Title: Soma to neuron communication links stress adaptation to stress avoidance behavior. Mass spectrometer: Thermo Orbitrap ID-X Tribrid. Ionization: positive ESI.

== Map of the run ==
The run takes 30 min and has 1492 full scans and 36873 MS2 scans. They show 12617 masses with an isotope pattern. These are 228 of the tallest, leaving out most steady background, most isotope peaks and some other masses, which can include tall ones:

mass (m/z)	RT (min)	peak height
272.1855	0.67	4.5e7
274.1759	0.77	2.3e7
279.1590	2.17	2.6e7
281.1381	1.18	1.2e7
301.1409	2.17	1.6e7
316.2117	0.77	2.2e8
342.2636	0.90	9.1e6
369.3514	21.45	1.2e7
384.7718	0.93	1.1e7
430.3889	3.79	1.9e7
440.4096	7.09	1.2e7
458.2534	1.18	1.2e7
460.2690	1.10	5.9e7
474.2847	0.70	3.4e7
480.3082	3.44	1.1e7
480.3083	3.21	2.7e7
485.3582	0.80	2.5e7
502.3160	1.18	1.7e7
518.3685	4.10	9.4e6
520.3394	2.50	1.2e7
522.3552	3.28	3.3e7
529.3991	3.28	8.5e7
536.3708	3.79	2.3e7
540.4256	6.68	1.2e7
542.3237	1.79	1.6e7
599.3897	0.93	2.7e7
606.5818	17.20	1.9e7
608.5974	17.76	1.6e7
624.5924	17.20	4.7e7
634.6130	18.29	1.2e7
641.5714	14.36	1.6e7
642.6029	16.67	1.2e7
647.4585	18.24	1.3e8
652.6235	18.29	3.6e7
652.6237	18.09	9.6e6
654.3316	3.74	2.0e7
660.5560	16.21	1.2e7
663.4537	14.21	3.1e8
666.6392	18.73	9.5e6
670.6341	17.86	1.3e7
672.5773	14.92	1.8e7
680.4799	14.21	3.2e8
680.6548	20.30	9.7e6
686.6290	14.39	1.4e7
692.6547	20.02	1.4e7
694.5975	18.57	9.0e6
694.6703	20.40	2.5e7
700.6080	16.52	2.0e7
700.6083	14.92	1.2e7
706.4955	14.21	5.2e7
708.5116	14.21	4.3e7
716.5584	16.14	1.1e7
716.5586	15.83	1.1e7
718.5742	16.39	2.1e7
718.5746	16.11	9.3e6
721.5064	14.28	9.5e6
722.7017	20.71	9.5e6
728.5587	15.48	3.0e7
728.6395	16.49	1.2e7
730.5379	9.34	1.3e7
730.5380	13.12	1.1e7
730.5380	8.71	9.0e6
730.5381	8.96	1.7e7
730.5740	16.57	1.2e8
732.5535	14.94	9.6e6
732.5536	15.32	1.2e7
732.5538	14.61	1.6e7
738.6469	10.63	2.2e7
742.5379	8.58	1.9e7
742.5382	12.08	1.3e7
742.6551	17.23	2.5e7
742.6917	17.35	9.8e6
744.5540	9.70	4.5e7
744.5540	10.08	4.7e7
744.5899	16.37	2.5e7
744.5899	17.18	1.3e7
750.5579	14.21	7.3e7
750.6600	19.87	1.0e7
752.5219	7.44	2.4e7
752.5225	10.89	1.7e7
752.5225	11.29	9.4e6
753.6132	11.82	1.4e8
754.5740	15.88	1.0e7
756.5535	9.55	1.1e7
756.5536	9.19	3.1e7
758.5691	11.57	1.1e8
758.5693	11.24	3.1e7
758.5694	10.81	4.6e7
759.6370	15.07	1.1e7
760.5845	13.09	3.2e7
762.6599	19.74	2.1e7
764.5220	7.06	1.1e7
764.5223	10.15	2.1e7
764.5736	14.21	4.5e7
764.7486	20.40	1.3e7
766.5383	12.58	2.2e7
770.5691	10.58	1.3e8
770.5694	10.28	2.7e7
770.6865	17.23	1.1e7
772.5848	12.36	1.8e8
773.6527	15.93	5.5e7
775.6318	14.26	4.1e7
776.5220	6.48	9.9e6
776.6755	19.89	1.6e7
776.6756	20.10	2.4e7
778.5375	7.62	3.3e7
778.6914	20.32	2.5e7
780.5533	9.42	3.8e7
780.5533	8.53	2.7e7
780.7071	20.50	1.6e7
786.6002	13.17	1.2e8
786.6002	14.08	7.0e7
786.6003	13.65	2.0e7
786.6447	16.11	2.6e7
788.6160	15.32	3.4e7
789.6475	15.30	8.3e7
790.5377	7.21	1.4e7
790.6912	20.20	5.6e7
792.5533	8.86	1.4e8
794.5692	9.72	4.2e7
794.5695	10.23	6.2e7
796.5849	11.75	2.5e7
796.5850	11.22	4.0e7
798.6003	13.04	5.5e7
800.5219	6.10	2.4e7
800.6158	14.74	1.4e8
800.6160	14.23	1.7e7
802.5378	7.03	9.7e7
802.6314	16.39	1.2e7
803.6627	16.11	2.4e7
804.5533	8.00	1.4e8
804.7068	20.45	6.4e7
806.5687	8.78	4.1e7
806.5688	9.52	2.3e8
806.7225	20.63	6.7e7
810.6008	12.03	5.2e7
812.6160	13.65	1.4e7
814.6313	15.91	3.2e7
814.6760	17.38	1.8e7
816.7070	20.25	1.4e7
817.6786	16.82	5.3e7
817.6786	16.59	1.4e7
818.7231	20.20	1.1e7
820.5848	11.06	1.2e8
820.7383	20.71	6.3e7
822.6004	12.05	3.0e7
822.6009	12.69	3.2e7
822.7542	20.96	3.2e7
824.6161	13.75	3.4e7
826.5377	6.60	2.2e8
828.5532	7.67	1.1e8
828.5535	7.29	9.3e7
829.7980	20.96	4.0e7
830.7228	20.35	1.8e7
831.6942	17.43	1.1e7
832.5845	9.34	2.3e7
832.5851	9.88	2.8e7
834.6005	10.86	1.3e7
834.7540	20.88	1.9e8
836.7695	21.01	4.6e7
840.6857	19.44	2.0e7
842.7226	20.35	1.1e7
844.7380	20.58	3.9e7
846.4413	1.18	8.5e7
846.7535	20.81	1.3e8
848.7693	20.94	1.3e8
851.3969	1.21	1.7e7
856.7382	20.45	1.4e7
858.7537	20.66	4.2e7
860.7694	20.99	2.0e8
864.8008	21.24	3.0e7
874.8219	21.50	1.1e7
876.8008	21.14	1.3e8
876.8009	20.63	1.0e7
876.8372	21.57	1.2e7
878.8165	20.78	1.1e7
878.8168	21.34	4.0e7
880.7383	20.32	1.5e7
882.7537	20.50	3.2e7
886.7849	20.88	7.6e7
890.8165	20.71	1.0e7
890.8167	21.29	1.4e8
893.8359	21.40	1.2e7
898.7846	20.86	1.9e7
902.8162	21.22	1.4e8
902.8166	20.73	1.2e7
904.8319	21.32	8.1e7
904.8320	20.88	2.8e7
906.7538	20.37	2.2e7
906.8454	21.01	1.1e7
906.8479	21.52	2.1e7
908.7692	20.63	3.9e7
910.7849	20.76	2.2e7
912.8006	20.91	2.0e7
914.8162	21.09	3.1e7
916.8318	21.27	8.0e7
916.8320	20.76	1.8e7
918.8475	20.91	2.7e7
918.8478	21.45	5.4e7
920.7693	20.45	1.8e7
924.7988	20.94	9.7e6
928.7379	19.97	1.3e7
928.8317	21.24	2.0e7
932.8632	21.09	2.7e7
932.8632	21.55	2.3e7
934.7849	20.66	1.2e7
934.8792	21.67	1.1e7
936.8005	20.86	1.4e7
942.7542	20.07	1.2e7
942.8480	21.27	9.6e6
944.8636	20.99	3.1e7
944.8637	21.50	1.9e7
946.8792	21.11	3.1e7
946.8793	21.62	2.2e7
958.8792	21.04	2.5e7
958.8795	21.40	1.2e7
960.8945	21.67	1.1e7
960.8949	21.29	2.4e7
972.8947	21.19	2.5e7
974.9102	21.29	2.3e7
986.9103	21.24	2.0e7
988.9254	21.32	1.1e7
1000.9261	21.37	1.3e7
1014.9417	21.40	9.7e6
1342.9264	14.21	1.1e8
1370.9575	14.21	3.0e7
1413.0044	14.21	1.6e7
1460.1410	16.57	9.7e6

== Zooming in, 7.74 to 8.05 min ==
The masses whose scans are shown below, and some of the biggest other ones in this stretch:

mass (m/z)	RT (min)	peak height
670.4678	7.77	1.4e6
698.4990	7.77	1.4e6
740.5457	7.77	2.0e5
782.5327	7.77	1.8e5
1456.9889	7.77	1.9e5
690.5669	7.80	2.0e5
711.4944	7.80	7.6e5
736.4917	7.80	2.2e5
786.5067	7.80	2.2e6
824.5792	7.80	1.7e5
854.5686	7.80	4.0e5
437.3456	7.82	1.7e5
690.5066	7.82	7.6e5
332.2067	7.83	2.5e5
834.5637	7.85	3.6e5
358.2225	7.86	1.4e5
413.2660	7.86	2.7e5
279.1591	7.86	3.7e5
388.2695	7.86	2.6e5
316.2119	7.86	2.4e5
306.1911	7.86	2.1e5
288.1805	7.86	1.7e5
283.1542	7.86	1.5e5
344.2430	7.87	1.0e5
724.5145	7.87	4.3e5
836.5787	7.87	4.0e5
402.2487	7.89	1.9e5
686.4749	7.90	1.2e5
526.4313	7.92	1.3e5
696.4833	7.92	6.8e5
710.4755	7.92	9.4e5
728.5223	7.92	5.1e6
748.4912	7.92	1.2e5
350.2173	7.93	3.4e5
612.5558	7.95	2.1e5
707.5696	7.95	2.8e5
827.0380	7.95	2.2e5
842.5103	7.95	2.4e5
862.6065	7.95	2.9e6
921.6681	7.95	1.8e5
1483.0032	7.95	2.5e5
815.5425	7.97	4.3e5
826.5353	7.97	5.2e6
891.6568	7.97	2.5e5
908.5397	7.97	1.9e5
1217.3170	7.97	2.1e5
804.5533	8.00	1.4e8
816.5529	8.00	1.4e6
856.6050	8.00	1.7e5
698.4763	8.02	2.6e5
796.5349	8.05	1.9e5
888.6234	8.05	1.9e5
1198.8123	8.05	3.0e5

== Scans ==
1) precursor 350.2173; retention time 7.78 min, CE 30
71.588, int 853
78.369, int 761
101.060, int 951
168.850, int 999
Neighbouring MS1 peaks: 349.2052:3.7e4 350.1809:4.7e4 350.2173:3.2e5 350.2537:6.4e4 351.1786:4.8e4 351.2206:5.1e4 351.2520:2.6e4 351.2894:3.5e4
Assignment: Tentative composition C16H32NO7+. This ion alone may not settle the call. Much of the strong signal is not assigned to this ion.

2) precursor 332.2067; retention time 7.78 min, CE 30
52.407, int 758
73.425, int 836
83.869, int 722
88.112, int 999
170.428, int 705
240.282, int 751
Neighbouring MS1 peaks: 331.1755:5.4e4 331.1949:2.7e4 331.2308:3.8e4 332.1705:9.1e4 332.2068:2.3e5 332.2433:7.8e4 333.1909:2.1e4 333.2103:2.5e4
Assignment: Tentative composition C16H30NO6+. This scan alone may not settle the call. Much of the strong signal is not assigned to this ion.

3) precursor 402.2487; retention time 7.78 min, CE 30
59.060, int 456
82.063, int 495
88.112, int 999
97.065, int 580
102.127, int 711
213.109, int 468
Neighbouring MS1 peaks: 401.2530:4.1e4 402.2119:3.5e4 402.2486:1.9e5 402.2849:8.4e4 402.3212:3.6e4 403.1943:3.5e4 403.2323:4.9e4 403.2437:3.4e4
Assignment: Tentative composition C20H36NO7+. This ion alone may not settle the call. (p = 0.80).
Annotated peaks:
  88.112: C5H14N+
  97.065: C6H9O+
  102.127: C6H16N+

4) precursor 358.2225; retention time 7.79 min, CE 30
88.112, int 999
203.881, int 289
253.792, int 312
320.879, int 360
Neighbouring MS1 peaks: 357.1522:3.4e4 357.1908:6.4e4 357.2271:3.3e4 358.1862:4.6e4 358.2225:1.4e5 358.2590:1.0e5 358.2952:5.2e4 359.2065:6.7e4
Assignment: Tentative composition C18H32NO6+. This ion alone may not settle the call. (p = 0.75) The spectrum may be mixed.
Annotated peaks:
  88.112: C5H14N+

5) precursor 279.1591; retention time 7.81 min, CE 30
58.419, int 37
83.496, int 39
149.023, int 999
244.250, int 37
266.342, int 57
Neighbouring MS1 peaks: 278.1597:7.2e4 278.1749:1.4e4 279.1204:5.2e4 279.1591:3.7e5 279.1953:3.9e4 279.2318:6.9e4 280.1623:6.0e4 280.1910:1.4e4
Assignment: Likely formula C16H22O4 ([M+H]+, ion C16H23O4+). (p = 0.78). Class: Benzene and substituted derivatives. This scan alone may not settle the call.
Structure candidates for C16H22O4 [M+H]+, most likely first:
  Dibutyl phthalate, CCCCOC(=O)c1ccccc1C(=O)OCCCC: 29%
  Diisobutyl phthalate, CC(C)COC(=O)c1ccccc1C(=O)OCC(C)C: 15%
  Octyl hydrogen phthalate, CCCCCCCCOC(=O)c1ccccc1C(=O)O: 3%
  none of these: 53%
Annotated peaks:
  149.023: C8H5O3+ (loss of C8H18O)

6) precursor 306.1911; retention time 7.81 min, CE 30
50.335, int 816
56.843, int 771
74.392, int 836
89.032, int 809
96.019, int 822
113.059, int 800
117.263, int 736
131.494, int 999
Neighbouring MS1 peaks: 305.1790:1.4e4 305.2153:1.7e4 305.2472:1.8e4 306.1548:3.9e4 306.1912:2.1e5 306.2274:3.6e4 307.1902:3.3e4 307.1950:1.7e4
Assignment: Tentative composition C14H28NO6+. This scan alone may not settle the call. Much of the strong signal is not assigned to this ion.

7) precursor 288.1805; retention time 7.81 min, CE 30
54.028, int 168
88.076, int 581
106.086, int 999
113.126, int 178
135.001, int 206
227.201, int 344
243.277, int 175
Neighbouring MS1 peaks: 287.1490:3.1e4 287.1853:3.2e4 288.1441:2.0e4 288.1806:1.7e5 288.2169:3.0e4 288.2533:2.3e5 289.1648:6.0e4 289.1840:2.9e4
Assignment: Ion formula C14H26NO5+; adduct and structure open. This scan alone may not settle the call. (p = 0.96) The spectrum may be mixed.
Annotated peaks:
  88.076: C4H10NO+
  106.086: C4H12NO2+ (loss of C10H14O3)

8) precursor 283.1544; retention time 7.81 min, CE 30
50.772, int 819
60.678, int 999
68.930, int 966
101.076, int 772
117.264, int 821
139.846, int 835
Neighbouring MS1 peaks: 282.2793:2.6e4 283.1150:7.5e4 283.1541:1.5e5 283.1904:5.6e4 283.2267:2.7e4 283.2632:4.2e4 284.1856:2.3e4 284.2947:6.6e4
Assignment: Ion formula C15H23O5+; adduct and structure open. Possibly formed in the source. Much of the strong signal is not assigned to this ion. The spectrum may be mixed.

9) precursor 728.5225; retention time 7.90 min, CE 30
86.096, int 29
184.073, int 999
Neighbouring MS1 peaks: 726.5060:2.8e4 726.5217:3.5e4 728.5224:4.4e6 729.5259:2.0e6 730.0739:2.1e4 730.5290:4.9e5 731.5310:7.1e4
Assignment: [M+H]+ of PC 32:3, C40H74NO8P. (p = 0.97).
Annotated peaks:
  184.073: C5H15NO4P+

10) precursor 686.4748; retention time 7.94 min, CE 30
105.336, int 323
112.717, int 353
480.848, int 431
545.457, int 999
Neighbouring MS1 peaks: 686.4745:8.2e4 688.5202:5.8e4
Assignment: Tentative composition C37H69NO8P+. This scan alone may not settle the call. Much of the strong signal is not assigned to this ion.

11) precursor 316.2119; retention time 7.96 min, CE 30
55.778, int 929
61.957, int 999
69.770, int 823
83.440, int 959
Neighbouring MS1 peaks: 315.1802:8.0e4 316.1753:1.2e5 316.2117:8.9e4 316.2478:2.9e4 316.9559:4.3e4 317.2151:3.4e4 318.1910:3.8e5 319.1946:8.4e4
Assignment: Tentative composition C16H30NO5+. This scan alone may not settle the call. Much of the strong signal is not assigned to this ion. The spectrum may be mixed.

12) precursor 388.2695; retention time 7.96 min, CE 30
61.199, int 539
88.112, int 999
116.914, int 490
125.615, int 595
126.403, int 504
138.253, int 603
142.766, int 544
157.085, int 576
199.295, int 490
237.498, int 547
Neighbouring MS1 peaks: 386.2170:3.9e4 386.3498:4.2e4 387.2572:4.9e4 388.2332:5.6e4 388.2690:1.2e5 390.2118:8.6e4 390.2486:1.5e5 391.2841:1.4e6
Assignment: Tentative composition C20H38NO6+. Much of the strong signal is not assigned to this ion.

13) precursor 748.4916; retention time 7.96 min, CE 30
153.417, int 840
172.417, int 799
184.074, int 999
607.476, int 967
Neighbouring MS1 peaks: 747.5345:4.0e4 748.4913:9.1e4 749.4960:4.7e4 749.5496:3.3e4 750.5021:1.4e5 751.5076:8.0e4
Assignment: Ion formula C42H71NO8P+; adduct and structure open. This scan alone may not settle the call.

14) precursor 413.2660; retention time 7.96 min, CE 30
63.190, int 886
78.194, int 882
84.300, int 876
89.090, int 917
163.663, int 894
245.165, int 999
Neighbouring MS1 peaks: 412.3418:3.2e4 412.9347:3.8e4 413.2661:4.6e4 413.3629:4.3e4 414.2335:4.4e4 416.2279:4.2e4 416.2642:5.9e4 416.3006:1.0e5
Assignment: Ion formula C24H38NaO4+; adduct and structure open. This scan alone may not settle the call. Much of the strong signal is not assigned to this ion. The spectrum may be mixed.

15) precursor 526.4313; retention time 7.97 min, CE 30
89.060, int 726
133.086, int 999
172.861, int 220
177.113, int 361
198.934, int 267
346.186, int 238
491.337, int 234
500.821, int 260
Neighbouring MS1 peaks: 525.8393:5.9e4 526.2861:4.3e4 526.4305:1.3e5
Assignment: Tentative composition C27H60NO8+. (p = 0.63).
Structure candidates for C27H56O8 [M+NH4]+, most likely first:
  CCCCCCCCCCCCCOCCOCCOCCOCCOCCOCCOCCO: 11%
  none of these: 89%

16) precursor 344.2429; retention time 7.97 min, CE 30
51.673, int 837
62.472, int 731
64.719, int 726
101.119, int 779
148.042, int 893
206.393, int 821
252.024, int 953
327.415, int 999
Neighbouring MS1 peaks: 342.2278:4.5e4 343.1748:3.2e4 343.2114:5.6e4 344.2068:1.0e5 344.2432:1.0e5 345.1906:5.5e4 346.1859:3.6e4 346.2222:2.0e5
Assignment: Tentative composition C18H34NO5+. This scan alone may not settle the call. Much of the strong signal is not assigned to this ion. The spectrum may be mixed.

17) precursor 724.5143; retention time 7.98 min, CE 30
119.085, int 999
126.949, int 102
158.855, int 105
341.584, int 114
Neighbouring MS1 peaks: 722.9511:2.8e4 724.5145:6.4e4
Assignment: Tentative composition C44H70NO7+. (p = 0.52).
Annotated peaks:
  119.085: C9H11+

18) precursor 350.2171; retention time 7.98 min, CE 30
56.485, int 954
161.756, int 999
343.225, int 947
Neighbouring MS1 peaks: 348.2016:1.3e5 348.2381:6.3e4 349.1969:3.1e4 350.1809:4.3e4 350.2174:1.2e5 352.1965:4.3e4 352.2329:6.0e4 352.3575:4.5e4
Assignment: Tentative composition C16H32NO7+. This ion alone may not settle the call. Much of the strong signal is not assigned to this ion.

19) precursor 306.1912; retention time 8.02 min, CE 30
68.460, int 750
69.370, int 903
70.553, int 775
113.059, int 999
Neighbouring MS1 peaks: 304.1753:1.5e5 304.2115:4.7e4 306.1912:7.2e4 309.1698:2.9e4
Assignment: Tentative composition C14H28NO6+. This scan alone may not settle the call. Much of the strong signal is not assigned to this ion.

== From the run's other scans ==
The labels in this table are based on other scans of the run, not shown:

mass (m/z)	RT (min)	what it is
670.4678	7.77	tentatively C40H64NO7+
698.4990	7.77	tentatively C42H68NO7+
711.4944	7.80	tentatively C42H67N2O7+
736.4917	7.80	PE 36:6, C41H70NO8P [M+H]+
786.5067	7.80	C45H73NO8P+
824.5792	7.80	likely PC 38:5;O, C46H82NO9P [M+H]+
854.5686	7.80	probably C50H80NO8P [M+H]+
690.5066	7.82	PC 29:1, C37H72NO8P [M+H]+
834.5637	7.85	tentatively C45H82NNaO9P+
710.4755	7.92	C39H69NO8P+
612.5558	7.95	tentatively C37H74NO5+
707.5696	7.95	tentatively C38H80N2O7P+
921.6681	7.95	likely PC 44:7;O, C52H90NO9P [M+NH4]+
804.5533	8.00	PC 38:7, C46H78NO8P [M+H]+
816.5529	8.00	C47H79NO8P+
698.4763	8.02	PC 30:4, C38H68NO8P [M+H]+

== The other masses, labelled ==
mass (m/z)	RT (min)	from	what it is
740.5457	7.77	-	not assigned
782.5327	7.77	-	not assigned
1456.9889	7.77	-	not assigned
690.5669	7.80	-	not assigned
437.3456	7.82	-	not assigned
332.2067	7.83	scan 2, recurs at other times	tentatively C16H30NO6+ (the spectrum may be mixed) (perhaps background, or a peak's tail)
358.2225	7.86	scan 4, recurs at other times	tentatively C18H32NO6+ (the spectrum may be mixed) (perhaps background, or a peak's tail)
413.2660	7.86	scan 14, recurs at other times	probably C24H38NaO4+ (the spectrum may be mixed) (perhaps background, or a peak's tail)
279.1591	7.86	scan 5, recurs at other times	probably C16H22O4 [M+H]+ (perhaps background, or a peak's tail)
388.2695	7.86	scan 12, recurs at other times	tentatively C20H38NO6+ (the spectrum may be mixed) (perhaps background, or a peak's tail)
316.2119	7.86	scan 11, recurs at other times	tentatively C16H30NO5+ (the spectrum may be mixed) (perhaps background, or a peak's tail)
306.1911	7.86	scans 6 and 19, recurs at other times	tentatively C14H28NO6+ (the spectrum may be mixed) (perhaps background, or a peak's tail)
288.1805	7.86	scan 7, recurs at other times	probably C14H26NO5+ (the spectrum may be mixed) (perhaps background, or a peak's tail)
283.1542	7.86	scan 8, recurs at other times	probably C15H23O5+ (the spectrum may be mixed) (perhaps background, or a peak's tail)
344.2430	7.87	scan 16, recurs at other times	tentatively C18H34NO5+ (the spectrum may be mixed) (perhaps background, or a peak's tail)
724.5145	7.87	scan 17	tentatively C44H70NO7+
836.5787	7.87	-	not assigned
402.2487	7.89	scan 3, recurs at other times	tentatively C20H36NO7+ (perhaps background, or a peak's tail)
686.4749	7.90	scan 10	tentatively C37H69NO8P+ (the spectrum may be mixed)
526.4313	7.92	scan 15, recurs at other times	tentatively C27H60NO8+ (perhaps background, or a peak's tail)
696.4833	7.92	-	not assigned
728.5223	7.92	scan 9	PC 32:3, C40H74NO8P [M+H]+
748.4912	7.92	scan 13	probably C42H71NO8P+
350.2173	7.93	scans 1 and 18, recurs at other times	tentatively C16H32NO7+ (the spectrum may be mixed) (perhaps background, or a peak's tail)
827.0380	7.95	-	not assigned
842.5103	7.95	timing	probably [M+K]+ of the molecule that gives 804.5533 (PC 38:7)
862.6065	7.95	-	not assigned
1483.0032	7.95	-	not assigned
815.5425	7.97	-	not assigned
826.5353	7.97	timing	probably [M+Na]+ of the molecule that gives 804.5533 (PC 38:7)
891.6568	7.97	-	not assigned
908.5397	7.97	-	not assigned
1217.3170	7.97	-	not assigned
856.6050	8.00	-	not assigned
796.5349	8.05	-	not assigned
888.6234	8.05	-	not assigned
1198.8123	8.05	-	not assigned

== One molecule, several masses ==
- At 8.00 min, 3 masses probably come from one molecule, PC 38:7 (C46H78NO8P): 804.5533 [M+H]+, 826.5353 [M+Na]+ and 842.5103 [M+K]+.